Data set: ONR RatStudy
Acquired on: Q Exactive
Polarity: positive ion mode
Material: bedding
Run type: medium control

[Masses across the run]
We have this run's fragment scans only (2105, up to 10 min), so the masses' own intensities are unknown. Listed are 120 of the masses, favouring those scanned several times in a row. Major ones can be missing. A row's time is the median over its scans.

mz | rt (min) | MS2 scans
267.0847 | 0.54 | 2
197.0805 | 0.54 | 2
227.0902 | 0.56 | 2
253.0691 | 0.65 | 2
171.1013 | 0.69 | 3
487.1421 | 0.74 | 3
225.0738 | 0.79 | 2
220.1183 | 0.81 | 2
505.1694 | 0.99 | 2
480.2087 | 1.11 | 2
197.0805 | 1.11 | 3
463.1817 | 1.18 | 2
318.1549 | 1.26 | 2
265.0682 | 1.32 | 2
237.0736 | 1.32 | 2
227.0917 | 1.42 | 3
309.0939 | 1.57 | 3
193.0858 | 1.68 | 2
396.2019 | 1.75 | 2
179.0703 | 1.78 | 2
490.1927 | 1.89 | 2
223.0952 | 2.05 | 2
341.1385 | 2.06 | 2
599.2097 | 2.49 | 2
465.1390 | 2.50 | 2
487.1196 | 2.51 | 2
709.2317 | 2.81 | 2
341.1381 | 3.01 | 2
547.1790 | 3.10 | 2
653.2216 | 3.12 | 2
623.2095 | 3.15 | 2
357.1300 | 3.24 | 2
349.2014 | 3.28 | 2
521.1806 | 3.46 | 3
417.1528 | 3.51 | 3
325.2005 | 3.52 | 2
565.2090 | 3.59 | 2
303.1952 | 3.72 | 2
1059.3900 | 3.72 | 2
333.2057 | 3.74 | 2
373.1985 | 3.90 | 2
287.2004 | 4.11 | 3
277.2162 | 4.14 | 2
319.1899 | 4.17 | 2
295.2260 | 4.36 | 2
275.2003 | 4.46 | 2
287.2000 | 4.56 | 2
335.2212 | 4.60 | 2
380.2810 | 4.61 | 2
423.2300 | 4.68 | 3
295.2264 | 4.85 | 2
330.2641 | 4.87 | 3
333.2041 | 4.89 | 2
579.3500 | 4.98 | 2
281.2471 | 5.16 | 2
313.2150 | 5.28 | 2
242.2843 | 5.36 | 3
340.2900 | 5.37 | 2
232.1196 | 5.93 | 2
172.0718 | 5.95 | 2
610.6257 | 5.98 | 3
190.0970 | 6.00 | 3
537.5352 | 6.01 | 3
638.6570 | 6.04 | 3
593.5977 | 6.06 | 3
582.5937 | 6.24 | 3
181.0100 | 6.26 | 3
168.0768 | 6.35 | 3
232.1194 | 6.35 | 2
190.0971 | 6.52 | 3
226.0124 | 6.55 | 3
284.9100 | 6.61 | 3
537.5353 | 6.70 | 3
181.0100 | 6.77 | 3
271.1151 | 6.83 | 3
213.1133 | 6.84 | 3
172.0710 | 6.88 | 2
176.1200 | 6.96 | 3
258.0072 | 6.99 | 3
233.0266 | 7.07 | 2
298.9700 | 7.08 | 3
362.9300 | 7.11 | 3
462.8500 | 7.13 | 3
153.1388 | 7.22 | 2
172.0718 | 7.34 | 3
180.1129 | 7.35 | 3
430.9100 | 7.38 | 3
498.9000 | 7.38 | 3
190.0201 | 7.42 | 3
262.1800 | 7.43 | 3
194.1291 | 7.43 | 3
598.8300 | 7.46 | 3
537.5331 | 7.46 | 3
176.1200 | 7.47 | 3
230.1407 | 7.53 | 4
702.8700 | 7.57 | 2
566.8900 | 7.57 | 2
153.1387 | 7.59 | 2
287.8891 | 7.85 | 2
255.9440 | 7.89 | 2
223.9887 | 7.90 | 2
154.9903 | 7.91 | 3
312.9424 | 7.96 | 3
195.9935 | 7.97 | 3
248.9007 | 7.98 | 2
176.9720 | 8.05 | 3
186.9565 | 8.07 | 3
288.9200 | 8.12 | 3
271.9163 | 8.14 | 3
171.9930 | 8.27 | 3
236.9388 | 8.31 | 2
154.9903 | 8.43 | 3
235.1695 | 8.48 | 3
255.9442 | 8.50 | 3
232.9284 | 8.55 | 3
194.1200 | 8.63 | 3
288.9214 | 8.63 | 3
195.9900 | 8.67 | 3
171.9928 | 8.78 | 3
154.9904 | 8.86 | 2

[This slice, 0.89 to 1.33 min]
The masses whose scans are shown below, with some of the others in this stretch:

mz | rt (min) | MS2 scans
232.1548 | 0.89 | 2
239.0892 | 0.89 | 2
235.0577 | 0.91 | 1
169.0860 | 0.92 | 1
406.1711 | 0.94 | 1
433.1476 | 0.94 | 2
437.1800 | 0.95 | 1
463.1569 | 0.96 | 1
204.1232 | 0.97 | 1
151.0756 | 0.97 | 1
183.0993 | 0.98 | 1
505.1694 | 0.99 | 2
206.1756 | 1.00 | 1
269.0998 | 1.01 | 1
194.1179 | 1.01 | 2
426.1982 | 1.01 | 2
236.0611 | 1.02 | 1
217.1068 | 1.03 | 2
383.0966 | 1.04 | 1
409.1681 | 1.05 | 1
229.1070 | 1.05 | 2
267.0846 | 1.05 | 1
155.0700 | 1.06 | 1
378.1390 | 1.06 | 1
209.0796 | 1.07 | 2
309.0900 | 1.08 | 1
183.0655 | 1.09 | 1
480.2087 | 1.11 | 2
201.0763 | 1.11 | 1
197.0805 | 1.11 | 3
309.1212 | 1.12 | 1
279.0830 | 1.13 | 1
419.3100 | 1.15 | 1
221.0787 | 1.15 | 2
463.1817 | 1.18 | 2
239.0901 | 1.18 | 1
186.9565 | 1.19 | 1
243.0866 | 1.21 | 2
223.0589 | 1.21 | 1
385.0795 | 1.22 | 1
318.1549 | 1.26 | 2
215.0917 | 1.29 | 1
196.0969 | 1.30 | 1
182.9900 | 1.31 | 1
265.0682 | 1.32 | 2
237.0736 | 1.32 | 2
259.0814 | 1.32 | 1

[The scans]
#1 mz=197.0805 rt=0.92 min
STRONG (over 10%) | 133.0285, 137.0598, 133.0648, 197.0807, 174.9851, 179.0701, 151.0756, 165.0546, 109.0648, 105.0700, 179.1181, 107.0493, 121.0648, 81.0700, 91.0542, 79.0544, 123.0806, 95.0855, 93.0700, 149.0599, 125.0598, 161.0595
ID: The ion is C10H13O4+.
Peak assignments:
197.0807 = precursor
179.0701 = C10H11O3+ (loss of H2O)
165.0546 = C9H9O3+ (loss of CH4O)
161.0595 = C10H9O2+ (loss of 2 H2O)
151.0756 = C9H11O2+ (loss of CH2O2)
149.0599 = C9H9O2+ (loss of CH4O2)
137.0598 = C8H9O2+ (loss of C2H4O2)
133.0648 = C9H9O+ (loss of CH2O2 + H2O)
133.0285 = C8H5O2+
125.0598 = C7H9O2+ (loss of C3H4O2)
123.0806 = C8H11O+ (loss of C2H2O3)
121.0648 = C8H9O+ (loss of C2H4O3)
109.0648 = C7H9O+ (loss of C3H4O3)
107.0493 = C7H7O+ (loss of C3H6O3)
105.0700 = C8H9+ (loss of C2H4O4)
95.0855 = C7H11+
93.0700 = C7H9+
91.0542 = C7H7+
81.0700 = C6H9+
79.0544 = C6H7+

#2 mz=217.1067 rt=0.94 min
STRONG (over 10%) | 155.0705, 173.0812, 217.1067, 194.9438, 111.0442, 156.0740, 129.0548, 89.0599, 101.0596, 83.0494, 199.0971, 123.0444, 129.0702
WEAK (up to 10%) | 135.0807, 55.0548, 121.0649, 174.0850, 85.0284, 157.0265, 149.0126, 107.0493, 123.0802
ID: [M+H]+ of C10H16O5; a weak lead is Lactone G (AA-DEG), O=C1CCCCC(=O)OCCOCCO1 or something close to it.
Peak assignments:
217.1067 = precursor
199.0971 = C10H15O4+ (loss of H2O)
173.0812 = C8H13O4+ (loss of C2H4O)
155.0705 = C8H11O3+ (loss of C2H6O2)
135.0807 = C9H11O+
129.0548 = C6H9O3+ (loss of C4H8O2)
123.0802 = C8H11O+ (loss of C2H6O4)
123.0444 = C7H7O2+
121.0649 = C8H9O+
111.0442 = C6H7O2+
107.0493 = C7H7O+
101.0596 = C5H9O2+
89.0599 = C4H9O2+
85.0284 = C4H5O2+
83.0494 = C5H7O+
55.0548 = C4H7+
Chance of each structure for C10H16O5 [M+H]+:
Lactone G (AA-DEG), O=C1CCCCC(=O)OCCOCCO1 37%
none of these 63%

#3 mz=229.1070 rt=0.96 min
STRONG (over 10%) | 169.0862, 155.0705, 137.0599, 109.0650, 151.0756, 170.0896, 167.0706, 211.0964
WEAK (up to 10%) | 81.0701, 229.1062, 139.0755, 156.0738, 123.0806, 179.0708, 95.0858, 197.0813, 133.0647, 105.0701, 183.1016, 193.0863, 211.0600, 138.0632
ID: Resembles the [M+H]+ spectrum of 1-(2-hydroxy-4,6-dimethoxyphenyl)-2-methoxyethan-1-one (COCC(=O)c1c(O)cc(OC)cc1OC, m/z 227.0914); the precursor differs by +H2. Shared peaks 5, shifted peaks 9. Ion C11H17O5+, neutral C11H16O5. The formula is firmer than the structure.
Peak assignments:
229.1062 = precursor
211.0964 = C11H15O4+ (loss of H2O)
197.0813 = C10H13O4+ (loss of CH4O)
183.1016 = C10H15O3+ (loss of CH2O2)
169.0862 = C9H13O3+ (loss of C2H4O2)
167.0706 = C9H11O3+ (loss of C2H6O2)
155.0705 = C8H11O3+ (loss of C3H6O2)
151.0756 = C9H11O2+ (loss of C2H6O3)
139.0755 = C8H11O2+ (loss of C3H6O3)
137.0599 = C8H9O2+ (loss of C3H8O3)
123.0806 = C8H11O+
109.0650 = C7H9O+
81.0701 = C6H9+

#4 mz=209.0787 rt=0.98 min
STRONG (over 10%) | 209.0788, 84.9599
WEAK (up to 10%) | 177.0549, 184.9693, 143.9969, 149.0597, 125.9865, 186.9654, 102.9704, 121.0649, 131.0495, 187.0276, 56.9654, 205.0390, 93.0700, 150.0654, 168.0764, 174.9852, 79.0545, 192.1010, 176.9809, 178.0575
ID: Tentative composition C9H14NaO4+. This ion alone may not settle the call.

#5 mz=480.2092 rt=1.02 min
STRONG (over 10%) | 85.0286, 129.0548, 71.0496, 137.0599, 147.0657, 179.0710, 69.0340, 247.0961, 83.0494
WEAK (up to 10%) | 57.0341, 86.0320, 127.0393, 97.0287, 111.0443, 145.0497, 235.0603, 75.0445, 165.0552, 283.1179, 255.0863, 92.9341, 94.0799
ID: Putatively Verbasoside (C20H30O12, [M+NH4]+): CC1OC(OC2C(O)C(CO)OC(OCCc3ccc(O)c(O)c3)C2O)C(O)C(O)C1O Regioisomers cannot be ruled out by MS2. Compound class: Organic oxygen compounds > Organooxygen compounds.
Peak assignments:
247.0961 = C14H15O4+
179.0710 = C10H11O3+
147.0657 = C6H11O4+
145.0497 = C6H9O4+
137.0599 = C8H9O2+
129.0548 = C6H9O3+
127.0393 = C6H7O3+
111.0443 = C6H7O2+
97.0287 = C5H5O2+
85.0286 = C4H5O2+
83.0494 = C5H7O+
75.0445 = C3H7O2+
71.0496 = C4H7O+
69.0340 = C4H5O+

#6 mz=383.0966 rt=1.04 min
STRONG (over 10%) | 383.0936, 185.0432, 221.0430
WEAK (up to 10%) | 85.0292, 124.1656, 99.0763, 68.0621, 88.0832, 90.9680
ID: Likely Glucosyringic acid, COc1cc(C(=O)O)cc(OC)c1OC1OC(CO)C(O)C(O)C1O or a close isomer (C15H20O10, [M+Na]+). Class: Tannins. This ion alone may not settle the call.
Peak assignments:
383.0936 = precursor
221.0430 = C9H10NaO5+
185.0432 = C6H10NaO5+
85.0292 = C4H5O2+

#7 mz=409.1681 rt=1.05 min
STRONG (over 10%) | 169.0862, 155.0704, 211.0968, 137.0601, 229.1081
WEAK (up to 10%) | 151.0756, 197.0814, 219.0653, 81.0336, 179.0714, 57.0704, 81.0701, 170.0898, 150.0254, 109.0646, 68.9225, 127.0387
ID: Likely formula C17H28O11 ([M+H]+, ion C17H29O11+).
Peak assignments:
229.1081 = C11H17O5+
219.0653 = C12H11O4+
211.0968 = C11H15O4+
197.0814 = C10H13O4+
179.0714 = C10H11O3+
169.0862 = C9H13O3+
155.0704 = C8H11O3+
151.0756 = C9H11O2+
137.0601 = C8H9O2+
109.0646 = C7H9O+
81.0701 = C6H9+
81.0336 = C5H5O+
57.0704 = C4H9+

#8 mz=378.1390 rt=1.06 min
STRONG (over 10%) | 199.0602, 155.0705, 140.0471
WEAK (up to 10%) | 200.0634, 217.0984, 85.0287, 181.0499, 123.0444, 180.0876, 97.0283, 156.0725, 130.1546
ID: Appears at about the same time as scan 6, and the two masses fit one molecule, C15H20O10, as [M+Na]+ there and [M+NH4]+ here. [M+NH4]+ of C15H20O10: Glucosyringic acid, COc1cc(C(=O)O)cc(OC)c1OC1OC(CO)C(O)C(O)C1O, or an isomer much like it. Class: Tannins.
Peak assignments:
199.0602 = C9H11O5+
181.0499 = C9H9O4+
155.0705 = C8H11O3+
140.0471 = C7H8O3+•
123.0444 = C7H7O2+
85.0287 = C4H5O2+
Chance of each structure for C15H20O10 [M+NH4]+:
Glucosyringic acid, COc1cc(C(=O)O)cc(OC)c1OC1OC(CO)C(O)C(O)C1O 40%
Benzoic acid + 1O, 2MeO, O-Hex, COc1cc(C(=O)OC2OC(CO)C(O)C(O)C2O)cc(OC)c1O 12%
none of these 48%

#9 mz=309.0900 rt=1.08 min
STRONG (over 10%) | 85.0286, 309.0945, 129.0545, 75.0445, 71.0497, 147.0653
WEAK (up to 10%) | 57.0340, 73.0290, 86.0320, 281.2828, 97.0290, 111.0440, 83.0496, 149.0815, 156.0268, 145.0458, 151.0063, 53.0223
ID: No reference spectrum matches. No formula scored well. Fragments with one fitting formula: 85.0286 C4H5O2+, 75.0445 C3H7O2+, 71.0497 C4H7O+, 57.0340 C3H5O+.

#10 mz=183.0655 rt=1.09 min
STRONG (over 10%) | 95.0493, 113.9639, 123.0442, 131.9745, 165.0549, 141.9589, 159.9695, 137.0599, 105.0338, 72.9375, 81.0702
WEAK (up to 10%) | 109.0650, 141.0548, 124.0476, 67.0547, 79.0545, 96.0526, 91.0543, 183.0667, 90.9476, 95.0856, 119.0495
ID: The ion is C9H11O4+.
Peak assignments:
183.0667 = precursor
165.0549 = C9H9O3+ (loss of H2O)
141.0548 = C7H9O3+ (loss of C2H2O)
137.0599 = C8H9O2+ (loss of CH2O2)
123.0442 = C7H7O2+ (loss of C2H4O2)
119.0495 = C8H7O+ (loss of CH2O2 + H2O)
109.0650 = C7H9O+ (loss of C2H2O3)
105.0338 = C7H5O+ (loss of C2H6O3)
95.0856 = C7H11+ (loss of C2O4)
95.0493 = C6H7O+ (loss of C3H4O3)
91.0543 = C7H7+ (loss of C2H4O4)
81.0702 = C6H9+
79.0545 = C6H7+
67.0547 = C5H7+

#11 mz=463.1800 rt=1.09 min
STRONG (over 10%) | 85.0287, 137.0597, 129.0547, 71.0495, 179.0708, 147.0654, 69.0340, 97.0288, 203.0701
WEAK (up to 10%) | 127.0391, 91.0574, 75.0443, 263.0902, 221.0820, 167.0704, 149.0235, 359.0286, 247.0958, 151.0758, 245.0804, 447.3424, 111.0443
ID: Comes out with scan 5, and the two masses fit one molecule, C20H30O12, as [M+NH4]+ there and [M+H]+ here. Without that clue: Likely Forsythoside E, CC1OC(OCC2OC(OCCc3ccc(O)c(O)c3)C(O)C(O)C2O)C(O)C(O)C1O or a close isomer (C20H30O12, [M+H]+). Class: Organooxygen compounds.
Peak assignments:
247.0958 = C14H15O4+
245.0804 = C14H13O4+
221.0820 = C12H13O4+
203.0701 = C12H11O3+
179.0708 = C10H11O3+
167.0704 = C9H11O3+
151.0758 = C9H11O2+
149.0235 = C8H5O3+
147.0654 = C6H11O4+
137.0597 = C8H9O2+
129.0547 = C6H9O3+
127.0391 = C6H7O3+
111.0443 = C6H7O2+
97.0288 = C5H5O2+
85.0287 = C4H5O2+
75.0443 = C3H7O2+
71.0495 = C4H7O+
69.0340 = C4H5O+

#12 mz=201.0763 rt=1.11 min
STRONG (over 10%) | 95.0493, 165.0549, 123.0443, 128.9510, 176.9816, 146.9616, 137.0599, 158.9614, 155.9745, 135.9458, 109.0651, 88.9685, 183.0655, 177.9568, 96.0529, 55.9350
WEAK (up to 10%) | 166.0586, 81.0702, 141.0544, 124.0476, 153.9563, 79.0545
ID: The ion is C9H13O5+. This ion alone may not settle the call.
Peak assignments:
183.0655 = C9H11O4+ (loss of H2O)
165.0549 = C9H9O3+ (loss of 2 H2O)
141.0544 = C7H9O3+ (loss of C2H4O2)
137.0599 = C8H9O2+ (loss of CH2O2 + H2O)
123.0443 = C7H7O2+ (loss of C2H6O3)
109.0651 = C7H9O+ (loss of C2H4O4)
95.0493 = C6H7O+
81.0702 = C6H9+
79.0545 = C6H7+

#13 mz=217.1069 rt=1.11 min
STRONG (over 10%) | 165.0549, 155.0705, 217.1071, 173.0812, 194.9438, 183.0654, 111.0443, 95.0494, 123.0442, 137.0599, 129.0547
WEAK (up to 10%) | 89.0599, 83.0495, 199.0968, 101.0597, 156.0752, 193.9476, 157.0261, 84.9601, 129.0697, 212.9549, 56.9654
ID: Tentative composition C9H14N4NaO+. A better scan would help confirm this.

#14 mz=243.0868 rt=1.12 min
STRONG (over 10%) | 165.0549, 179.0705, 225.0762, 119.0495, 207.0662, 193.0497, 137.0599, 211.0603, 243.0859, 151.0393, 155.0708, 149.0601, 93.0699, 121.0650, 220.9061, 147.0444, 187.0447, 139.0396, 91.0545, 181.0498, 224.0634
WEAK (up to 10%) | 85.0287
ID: Likely formula C11H14O6 ([M+H]+, ion C11H15O6+).
Peak assignments:
243.0859 = precursor
225.0762 = C11H13O5+ (loss of H2O)
211.0603 = C10H11O5+ (loss of CH4O)
207.0662 = C11H11O4+ (loss of 2 H2O)
193.0497 = C10H9O4+
181.0498 = C9H9O4+ (loss of C2H6O2)
179.0705 = C10H11O3+ (loss of CH2O2 + H2O)
165.0549 = C9H9O3+ (loss of C2H6O3)
155.0708 = C8H11O3+ (loss of C3H4O3)
151.0393 = C8H7O3+ (loss of C3H8O3)
149.0601 = C9H9O2+ (loss of C2H6O4)
147.0444 = C9H7O2+
139.0396 = C7H7O3+
137.0599 = C8H9O2+
121.0650 = C8H9O+
119.0495 = C8H7O+
93.0699 = C7H9+
91.0545 = C7H7+
85.0287 = C4H5O2+
Chance of each structure for C11H14O6 [M+H]+:
COC(=O)C1=COC(O)C2C(C)OC(=O)CC12 7%
COC(=O)C1=COC(O)C2C1C(O)C1OC12C 4%
none of these 89%

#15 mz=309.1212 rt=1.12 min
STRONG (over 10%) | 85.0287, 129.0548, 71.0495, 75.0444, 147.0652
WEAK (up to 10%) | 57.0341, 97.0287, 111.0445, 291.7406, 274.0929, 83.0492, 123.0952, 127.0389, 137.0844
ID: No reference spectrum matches. No formula scored well. Fragments with one fitting formula: 85.0287 C4H5O2+, 75.0444 C3H7O2+, 71.0495 C4H7O+, 57.0341 C3H5O+.

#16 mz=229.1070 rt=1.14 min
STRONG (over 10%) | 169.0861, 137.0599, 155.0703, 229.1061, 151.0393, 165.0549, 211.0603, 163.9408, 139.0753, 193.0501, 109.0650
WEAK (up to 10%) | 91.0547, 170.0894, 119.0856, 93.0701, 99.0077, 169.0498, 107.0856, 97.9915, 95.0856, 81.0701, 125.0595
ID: Likely formula C11H16O5 ([M+H]+, ion C11H17O5+).
Peak assignments:
229.1061 = precursor
169.0861 = C9H13O3+ (loss of C2H4O2)
169.0498 = C8H9O4+ (loss of C3H8O)
165.0549 = C9H9O3+
155.0703 = C8H11O3+ (loss of C3H6O2)
151.0393 = C8H7O3+
139.0753 = C8H11O2+ (loss of C3H6O3)
137.0599 = C8H9O2+ (loss of C3H8O3)
125.0595 = C7H9O2+
119.0856 = C9H11+
109.0650 = C7H9O+
107.0856 = C8H11+
99.0077 = C4H3O3+
95.0856 = C7H11+
93.0701 = C7H9+
91.0547 = C7H7+
81.0701 = C6H9+

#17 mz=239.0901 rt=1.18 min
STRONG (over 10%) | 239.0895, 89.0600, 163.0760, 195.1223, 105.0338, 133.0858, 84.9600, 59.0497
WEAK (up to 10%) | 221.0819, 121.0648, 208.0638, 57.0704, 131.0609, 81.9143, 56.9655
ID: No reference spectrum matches. No formula scored well. Fragments with one fitting formula: 89.0600 C4H9O2+, 59.0497 C3H7O+, 57.0704 C4H9+.

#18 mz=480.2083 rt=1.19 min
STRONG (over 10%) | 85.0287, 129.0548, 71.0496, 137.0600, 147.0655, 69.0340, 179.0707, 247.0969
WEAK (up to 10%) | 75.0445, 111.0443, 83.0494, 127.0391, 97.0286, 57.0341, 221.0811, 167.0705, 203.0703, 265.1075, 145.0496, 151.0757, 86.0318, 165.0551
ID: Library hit: Verbasoside; C20H30O12; [M+NH4]+; C1(OC2OC(C)C(O)C(O)C2O)C(O)C(CO)OC(OCCc2ccc(O)c(O)c2)C1O. No standard was run, so an isomer is possible. Belongs to Organic oxygen compounds / Organooxygen compounds.
Peak assignments:
247.0969 = C14H15O4+
221.0811 = C12H13O4+
203.0703 = C12H11O3+
179.0707 = C10H11O3+
167.0705 = C9H11O3+
147.0655 = C6H11O4+
145.0496 = C6H9O4+
137.0600 = C8H9O2+
129.0548 = C6H9O3+
127.0391 = C6H7O3+
111.0443 = C6H7O2+
97.0286 = C5H5O2+
85.0287 = C4H5O2+
83.0494 = C5H7O+
75.0445 = C3H7O2+
71.0496 = C4H7O+
69.0340 = C4H5O+

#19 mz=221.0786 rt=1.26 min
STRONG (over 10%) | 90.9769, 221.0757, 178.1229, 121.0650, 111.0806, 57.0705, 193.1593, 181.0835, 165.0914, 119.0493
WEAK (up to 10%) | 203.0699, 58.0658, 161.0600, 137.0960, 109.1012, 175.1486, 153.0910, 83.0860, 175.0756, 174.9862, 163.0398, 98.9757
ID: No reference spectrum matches. No formula scored well. Fragments with one fitting formula: 109.1012 C8H13+, 83.0860 C6H11+, 58.0658 C3H8N+, 57.0705 C4H9+.

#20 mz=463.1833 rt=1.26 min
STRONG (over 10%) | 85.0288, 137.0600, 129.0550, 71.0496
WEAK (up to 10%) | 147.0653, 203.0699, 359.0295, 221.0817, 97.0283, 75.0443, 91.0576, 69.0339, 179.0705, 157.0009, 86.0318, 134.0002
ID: This mass peaks at the same time as that of scan 5, and together they fit one molecule, C20H30O12, as [M+NH4]+ there and [M+H]+ here. Without that clue: Likely Forsythoside E, CC1OC(OCC2OC(OCCc3ccc(O)c(O)c3)C(O)C(O)C2O)C(O)C(O)C1O or a close isomer (C20H30O12, [M+H]+). Class: Organooxygen compounds.
Peak assignments:
221.0817 = C12H13O4+
203.0699 = C12H11O3+
179.0705 = C10H11O3+
147.0653 = C6H11O4+
137.0600 = C8H9O2+
129.0550 = C6H9O3+
97.0283 = C5H5O2+
85.0288 = C4H5O2+
75.0443 = C3H7O2+
71.0496 = C4H7O+
69.0339 = C4H5O+

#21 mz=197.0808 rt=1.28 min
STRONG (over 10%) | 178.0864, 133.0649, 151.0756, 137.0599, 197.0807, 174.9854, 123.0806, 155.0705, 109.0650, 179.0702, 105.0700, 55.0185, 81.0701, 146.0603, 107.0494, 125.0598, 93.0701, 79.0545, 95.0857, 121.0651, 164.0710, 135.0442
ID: The ion is C10H13O4+.
Peak assignments:
197.0807 = precursor
179.0702 = C10H11O3+ (loss of H2O)
155.0705 = C8H11O3+ (loss of C2H2O)
151.0756 = C9H11O2+ (loss of CH2O2)
137.0599 = C8H9O2+ (loss of C2H4O2)
135.0442 = C8H7O2+ (loss of C2H6O2)
133.0649 = C9H9O+ (loss of CH2O2 + H2O)
125.0598 = C7H9O2+ (loss of C3H4O2)
123.0806 = C8H11O+ (loss of C2H2O3)
121.0651 = C8H9O+ (loss of C2H4O3)
109.0650 = C7H9O+ (loss of C3H4O3)
107.0494 = C7H7O+ (loss of C3H6O3)
105.0700 = C8H9+ (loss of C2H4O4)
95.0857 = C7H11+
93.0701 = C7H9+
81.0701 = C6H9+
79.0545 = C6H7+
55.0185 = C3H3O+

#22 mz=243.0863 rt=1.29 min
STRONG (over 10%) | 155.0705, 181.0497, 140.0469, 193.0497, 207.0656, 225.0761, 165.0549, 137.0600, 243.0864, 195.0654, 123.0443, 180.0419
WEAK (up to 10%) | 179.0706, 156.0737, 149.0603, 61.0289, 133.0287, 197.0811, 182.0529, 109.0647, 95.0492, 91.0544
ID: Likely formula C11H14O6 ([M+H]+, ion C11H15O6+). Class: Organooxygen compounds.
Peak assignments:
243.0864 = precursor
225.0761 = C11H13O5+ (loss of H2O)
207.0656 = C11H11O4+ (loss of 2 H2O)
197.0811 = C10H13O4+ (loss of CH2O2)
195.0654 = C10H11O4+ (loss of CH4O2)
193.0497 = C10H9O4+
181.0497 = C9H9O4+ (loss of C2H6O2)
180.0419 = C9H8O4+•
179.0706 = C10H11O3+ (loss of CH2O2 + H2O)
165.0549 = C9H9O3+ (loss of C2H6O3)
155.0705 = C8H11O3+ (loss of C3H4O3)
149.0603 = C9H9O2+ (loss of C2H6O4)
140.0469 = C7H8O3+•
137.0600 = C8H9O2+
133.0287 = C8H5O2+
123.0443 = C7H7O2+
109.0647 = C7H9O+
95.0492 = C6H7O+
91.0544 = C7H7+
61.0289 = C2H5O2+
Chance of each structure for C11H14O6 [M+H]+:
2,3-dihydroxy-1-(4-hydroxy-3,5-dimethoxyphenyl)propan-1-one, COc1cc(C(=O)C(O)CO)cc(OC)c1O 48%
methyl 2-hydroxy-2-(4-hydroxy-3,5-dimethoxyphenyl)acetate, COC(=O)C(O)c1cc(OC)c(O)c(OC)c1 4%
none of these 48%

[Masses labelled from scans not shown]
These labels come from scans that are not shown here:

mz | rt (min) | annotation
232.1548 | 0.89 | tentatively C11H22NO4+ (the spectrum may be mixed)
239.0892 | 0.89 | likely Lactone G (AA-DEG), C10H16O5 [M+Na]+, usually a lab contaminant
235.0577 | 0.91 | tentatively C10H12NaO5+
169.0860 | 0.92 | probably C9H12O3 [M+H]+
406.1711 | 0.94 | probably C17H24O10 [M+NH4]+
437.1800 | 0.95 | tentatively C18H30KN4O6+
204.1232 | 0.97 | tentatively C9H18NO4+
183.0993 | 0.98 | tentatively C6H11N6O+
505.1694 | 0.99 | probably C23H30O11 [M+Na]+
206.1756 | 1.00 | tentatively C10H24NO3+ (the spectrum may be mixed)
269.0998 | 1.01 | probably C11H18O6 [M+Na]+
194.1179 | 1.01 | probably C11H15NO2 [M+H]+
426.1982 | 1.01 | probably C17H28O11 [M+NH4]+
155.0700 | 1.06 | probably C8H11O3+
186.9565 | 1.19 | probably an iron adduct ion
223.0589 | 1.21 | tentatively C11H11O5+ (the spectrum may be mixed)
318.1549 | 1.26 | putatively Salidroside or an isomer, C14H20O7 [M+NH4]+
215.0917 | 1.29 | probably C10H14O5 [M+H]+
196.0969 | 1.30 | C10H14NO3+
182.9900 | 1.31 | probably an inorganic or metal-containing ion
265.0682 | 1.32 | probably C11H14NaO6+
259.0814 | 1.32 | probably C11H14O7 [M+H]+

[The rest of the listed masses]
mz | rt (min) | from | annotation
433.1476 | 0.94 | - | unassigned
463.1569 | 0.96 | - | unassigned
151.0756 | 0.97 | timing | probably [M+H-H2O]+ of the molecule that gives 169.0860 (C9H12O3)
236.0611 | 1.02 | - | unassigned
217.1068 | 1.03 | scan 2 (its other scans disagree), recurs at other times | tentatively Lactone G (AA-DEG) or an isomer, C10H16O5 [M+H]+, usually a lab contaminant (perhaps background, or a peak's tail)
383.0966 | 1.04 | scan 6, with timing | probably [M+Na]+ of the molecule that gives 378.1390 (Glucosyringic acid or an isomer)
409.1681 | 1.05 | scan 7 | probably C17H28O11 [M+H]+
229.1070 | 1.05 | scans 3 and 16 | probably C11H16O5 [M+H]+
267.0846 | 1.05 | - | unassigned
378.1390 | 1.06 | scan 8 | Glucosyringic acid or an isomer, C15H20O10 [M+NH4]+
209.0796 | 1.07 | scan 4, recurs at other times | tentatively C9H14NaO4+ (perhaps background, or a peak's tail)
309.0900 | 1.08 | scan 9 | unassigned
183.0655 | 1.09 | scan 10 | C9H11O4+
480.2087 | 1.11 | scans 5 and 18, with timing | putatively Verbasoside or an isomer, C20H30O12 [M+NH4]+, though it may just be [M+NH4]+ of the molecule that gives 463.1817 (likely Forsythoside E or an isomer)
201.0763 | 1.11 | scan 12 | probably C9H13O5+
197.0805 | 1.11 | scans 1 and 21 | C10H13O4+
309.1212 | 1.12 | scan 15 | unassigned
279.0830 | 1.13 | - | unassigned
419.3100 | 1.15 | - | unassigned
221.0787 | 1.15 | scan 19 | unassigned
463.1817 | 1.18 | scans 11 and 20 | likely Forsythoside E or an isomer, C20H30O12 [M+H]+
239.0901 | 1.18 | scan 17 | unassigned
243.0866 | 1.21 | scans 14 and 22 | probably C11H14O6 [M+H]+
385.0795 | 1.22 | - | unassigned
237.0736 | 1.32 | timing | probably [M+Na]+ of the molecule that gives 215.0917 (C10H14O5)

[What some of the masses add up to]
- At 0.92 min, 2 masses probably come from one molecule, C9H12O3: 169.0860 [M+H]+ and 151.0756 [M+H-H2O]+.
- At 1.06 min, 2 masses probably come from one molecule, Glucosyringic acid or an isomer (C15H20O10): 378.1390 [M+NH4]+ and 383.0966 [M+Na]+.
- At 1.29 min, 2 masses probably come from one molecule, C10H14O5: 215.0917 [M+H]+ and 237.0736 [M+Na]+.